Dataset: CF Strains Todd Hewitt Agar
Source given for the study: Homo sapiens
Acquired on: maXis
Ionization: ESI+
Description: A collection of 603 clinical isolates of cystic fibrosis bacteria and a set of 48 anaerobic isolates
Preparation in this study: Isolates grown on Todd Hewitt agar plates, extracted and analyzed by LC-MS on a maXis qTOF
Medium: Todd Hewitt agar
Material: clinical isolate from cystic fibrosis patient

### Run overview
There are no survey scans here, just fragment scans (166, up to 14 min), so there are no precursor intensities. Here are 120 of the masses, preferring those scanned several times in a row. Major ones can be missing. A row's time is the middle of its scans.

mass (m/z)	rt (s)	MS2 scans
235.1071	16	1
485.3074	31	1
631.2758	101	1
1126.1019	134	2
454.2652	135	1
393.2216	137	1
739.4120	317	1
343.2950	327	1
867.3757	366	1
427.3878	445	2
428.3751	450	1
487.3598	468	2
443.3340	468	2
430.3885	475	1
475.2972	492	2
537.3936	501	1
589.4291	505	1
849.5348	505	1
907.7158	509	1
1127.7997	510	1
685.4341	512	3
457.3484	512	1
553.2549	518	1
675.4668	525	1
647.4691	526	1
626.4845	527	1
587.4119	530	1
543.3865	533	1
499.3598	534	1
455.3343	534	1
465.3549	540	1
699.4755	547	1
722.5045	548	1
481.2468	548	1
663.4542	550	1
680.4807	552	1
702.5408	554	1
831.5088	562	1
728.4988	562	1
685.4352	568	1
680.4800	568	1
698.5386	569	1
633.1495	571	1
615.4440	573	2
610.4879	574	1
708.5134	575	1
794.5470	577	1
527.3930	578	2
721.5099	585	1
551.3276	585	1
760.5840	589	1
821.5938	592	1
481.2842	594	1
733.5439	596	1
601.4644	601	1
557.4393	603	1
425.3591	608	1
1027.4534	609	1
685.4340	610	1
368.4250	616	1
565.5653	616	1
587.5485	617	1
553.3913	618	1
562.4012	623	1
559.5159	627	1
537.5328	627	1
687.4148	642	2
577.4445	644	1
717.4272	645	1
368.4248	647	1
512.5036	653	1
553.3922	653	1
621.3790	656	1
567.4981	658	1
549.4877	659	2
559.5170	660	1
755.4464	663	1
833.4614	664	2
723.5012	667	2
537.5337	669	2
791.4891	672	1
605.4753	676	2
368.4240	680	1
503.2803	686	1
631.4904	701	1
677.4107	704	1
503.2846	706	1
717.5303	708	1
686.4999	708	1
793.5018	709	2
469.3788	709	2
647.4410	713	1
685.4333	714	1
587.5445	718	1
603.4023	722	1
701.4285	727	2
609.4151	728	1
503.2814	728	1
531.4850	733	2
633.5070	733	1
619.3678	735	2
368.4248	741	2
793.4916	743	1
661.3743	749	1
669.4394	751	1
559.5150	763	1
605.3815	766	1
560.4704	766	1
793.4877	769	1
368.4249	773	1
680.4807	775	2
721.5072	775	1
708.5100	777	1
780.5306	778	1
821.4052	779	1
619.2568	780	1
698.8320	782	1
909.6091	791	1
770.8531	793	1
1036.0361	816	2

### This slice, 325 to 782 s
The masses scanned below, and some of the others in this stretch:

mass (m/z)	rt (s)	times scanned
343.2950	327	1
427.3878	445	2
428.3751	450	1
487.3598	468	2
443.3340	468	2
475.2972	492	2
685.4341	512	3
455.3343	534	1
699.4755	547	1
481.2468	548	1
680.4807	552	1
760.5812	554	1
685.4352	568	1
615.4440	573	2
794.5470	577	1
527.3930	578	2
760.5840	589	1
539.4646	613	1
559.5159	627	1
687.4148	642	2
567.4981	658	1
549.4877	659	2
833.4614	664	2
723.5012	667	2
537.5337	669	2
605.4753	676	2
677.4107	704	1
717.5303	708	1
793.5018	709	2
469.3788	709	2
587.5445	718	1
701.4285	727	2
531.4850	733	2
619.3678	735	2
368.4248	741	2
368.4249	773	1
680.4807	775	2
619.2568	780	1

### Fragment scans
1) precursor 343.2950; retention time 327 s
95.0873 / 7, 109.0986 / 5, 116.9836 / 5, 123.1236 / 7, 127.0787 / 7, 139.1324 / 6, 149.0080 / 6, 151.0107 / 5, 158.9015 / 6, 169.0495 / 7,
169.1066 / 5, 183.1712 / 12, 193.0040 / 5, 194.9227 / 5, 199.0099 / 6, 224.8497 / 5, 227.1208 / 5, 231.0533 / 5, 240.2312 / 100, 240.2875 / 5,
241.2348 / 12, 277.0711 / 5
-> The ion is C19H39N2O3+. Likely class: Carboxylic acids and derivatives.
Fragment ions: m/z 240.2312 C15H30NO+

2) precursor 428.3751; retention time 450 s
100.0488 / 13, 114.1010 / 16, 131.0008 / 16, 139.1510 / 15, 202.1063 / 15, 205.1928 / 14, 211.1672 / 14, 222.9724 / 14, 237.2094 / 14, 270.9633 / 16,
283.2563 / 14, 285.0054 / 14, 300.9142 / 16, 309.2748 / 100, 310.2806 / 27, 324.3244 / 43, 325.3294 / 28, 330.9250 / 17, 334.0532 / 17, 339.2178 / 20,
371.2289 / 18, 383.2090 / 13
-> Best ion formula, uncertain: C25H50NO4+. Much of the strong signal is not assigned to this ion.

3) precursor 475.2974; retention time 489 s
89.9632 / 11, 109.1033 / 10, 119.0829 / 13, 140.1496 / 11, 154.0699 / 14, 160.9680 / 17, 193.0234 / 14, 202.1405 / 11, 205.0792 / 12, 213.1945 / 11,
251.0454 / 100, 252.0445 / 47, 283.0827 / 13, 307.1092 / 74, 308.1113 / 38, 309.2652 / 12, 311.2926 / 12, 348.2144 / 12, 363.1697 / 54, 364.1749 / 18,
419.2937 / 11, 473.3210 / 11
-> Best ion formula, uncertain: C28H44O4P+.

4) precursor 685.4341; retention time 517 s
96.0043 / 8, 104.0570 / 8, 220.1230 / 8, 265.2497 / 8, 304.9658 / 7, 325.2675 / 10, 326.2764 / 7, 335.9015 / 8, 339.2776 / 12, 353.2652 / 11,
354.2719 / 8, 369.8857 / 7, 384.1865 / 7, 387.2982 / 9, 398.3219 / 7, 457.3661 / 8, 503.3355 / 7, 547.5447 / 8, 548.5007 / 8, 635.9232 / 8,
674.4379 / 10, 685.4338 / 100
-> Best ion formula, uncertain: C42H63NaO4P+. This ion alone may not settle the call.

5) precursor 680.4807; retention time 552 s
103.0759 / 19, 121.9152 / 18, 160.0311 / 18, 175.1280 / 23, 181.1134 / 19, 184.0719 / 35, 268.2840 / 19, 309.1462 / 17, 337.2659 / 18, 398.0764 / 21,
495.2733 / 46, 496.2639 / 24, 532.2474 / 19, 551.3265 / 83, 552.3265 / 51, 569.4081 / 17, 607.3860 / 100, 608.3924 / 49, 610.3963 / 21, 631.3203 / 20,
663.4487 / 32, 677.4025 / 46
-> Best ion formula, uncertain: C42H67NO4P+.
Fragment ions: m/z 663.4487 C42H64O4P+ (NH3 lost) | m/z 610.3963 C37H57NO4P+ (C5H10 lost) | m/z 607.3860 C38H56O4P+ (C4H11N lost) | m/z 569.4081 C36H58O3P+ | m/z 552.3265 C33H47NO4P+ | m/z 551.3265 C34H48O4P+ | m/z 184.0719 C5H15NO4P+

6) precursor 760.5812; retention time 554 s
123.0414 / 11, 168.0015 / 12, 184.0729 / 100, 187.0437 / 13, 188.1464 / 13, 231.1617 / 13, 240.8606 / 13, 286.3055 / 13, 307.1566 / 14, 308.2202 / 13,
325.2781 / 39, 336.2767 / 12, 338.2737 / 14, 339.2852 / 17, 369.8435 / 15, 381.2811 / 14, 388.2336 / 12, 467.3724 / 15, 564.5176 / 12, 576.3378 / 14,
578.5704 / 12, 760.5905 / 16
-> Lipid: PC 34:1 (C42H82NO8P, [M+H]+).
Fragment ions: m/z 760.5905 C42H83NO8P+ precursor | m/z 467.3724 C28H51O5+ | m/z 308.2202 C18H30NO3+ | m/z 184.0729 C5H15NO4P+

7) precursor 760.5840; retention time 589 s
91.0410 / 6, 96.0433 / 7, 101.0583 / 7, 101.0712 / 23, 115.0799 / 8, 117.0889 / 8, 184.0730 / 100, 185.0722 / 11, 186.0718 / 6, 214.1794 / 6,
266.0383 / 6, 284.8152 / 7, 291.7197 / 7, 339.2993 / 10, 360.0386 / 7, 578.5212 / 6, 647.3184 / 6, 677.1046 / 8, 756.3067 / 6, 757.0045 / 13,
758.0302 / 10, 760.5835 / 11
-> phosphatidylcholine; PC 34:1; C42H82NO8P; [M+H]+.
Fragment ions: m/z 760.5835 C42H83NO8P+ precursor | m/z 578.5212 C33H73NO4P+ | m/z 214.1794 C12H24NO2+ | m/z 184.0730 C5H15NO4P+ | m/z 101.0583 C5H9O2+ | m/z 96.0433 C5H6NO+

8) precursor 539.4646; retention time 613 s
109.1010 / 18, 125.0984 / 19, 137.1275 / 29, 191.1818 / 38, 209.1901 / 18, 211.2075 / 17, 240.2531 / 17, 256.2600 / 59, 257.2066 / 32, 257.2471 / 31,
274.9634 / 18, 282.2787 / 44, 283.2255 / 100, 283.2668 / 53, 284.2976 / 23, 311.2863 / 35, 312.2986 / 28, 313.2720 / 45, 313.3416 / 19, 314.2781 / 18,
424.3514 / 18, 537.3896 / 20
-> Best ion formula, uncertain: C33H63O5+.

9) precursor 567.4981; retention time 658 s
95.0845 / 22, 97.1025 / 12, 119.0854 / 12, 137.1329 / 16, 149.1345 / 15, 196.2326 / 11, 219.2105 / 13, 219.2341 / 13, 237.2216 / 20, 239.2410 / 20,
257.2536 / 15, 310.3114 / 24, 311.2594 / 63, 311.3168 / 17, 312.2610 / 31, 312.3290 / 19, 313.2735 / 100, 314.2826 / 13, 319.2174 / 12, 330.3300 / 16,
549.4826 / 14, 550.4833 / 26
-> Best ion formula, uncertain: C35H67O5+.

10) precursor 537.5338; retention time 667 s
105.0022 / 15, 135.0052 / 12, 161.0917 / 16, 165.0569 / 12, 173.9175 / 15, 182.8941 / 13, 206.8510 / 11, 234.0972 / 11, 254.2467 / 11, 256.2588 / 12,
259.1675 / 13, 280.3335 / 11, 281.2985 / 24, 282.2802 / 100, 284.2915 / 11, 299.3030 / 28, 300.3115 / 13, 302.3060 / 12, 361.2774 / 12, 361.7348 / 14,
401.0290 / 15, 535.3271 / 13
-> Best ion formula, uncertain: C34H69N2O2+. This scan alone may not settle the call.

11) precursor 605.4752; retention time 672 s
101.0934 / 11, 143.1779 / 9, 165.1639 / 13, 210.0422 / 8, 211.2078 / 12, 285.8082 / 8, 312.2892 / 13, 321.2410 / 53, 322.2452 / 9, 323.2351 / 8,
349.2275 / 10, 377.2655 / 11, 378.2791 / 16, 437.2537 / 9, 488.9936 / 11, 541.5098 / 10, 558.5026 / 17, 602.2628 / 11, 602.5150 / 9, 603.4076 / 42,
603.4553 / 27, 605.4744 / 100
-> Low-mass fragments fit 165.1639 C12H21+, 143.1779 C10H23+.

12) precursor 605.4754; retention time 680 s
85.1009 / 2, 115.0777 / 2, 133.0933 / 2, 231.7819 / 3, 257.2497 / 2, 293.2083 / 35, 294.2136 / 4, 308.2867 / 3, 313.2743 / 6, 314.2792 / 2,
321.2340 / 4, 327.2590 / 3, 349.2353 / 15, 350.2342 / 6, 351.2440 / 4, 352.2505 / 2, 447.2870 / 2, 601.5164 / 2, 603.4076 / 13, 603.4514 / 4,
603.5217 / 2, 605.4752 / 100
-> Low-mass fragments fit 85.1009 C6H13+.

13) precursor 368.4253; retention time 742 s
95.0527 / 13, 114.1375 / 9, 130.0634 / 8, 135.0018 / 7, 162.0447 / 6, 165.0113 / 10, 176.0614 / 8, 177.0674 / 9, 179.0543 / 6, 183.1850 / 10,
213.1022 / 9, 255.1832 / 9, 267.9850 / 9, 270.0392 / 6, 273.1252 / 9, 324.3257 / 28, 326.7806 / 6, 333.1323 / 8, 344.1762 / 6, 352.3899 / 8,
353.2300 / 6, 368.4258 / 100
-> Best ion formula, uncertain: C25H54N+. This scan alone may not settle the call.

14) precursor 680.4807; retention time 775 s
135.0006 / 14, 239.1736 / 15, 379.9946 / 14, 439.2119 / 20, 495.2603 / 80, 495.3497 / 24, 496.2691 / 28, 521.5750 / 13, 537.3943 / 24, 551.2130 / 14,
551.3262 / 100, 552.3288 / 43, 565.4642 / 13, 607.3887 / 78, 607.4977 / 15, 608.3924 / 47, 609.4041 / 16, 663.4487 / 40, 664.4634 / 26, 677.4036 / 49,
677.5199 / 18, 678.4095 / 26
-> Best ion formula, uncertain: C42H67NO4P+. Likely class: Organic phosphoric acids and derivatives.
Fragment ions: m/z 663.4487 C42H64O4P+ (NH3 lost) | m/z 609.4041 C38H58O4P+ (C4H9N lost) | m/z 607.3887 C38H56O4P+ (C4H11N lost) | m/z 551.3262 C34H48O4P+ | m/z 495.2603 C30H40O4P+

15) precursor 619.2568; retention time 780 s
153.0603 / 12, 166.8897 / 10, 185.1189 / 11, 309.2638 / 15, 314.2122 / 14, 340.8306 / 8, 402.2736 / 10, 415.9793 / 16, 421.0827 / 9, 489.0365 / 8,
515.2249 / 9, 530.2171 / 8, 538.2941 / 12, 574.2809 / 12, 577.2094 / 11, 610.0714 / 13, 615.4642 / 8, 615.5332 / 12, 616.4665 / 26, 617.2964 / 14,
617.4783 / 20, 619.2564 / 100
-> Mass differences fit C3H6 to 577.2094.

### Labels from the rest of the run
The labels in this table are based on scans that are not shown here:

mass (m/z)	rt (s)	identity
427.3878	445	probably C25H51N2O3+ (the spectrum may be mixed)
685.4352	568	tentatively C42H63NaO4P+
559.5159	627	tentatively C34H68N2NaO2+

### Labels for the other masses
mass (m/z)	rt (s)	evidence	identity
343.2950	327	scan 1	C19H39N2O3+
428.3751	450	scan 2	tentatively C25H50NO4+ (the spectrum may be mixed)
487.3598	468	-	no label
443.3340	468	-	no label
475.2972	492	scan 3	tentatively C28H44O4P+
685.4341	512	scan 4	tentatively C42H63NaO4P+
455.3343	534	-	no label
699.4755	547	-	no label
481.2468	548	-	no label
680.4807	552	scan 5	tentatively C42H67NO4P+
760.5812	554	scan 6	PC 34:1, C42H82NO8P [M+H]+
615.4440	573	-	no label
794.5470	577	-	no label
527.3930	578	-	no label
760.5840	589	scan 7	PC 34:1, C42H82NO8P [M+H]+
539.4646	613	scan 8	tentatively C33H63O5+
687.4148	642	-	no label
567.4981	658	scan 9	tentatively C35H67O5+
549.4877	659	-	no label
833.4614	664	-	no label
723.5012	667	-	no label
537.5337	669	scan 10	tentatively C34H69N2O2+
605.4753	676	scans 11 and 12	no label
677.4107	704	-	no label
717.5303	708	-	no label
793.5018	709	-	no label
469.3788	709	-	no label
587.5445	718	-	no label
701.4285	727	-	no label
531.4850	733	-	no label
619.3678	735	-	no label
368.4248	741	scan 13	tentatively C25H54N+
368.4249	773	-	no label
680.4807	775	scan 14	tentatively C42H67NO4P+
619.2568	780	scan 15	no label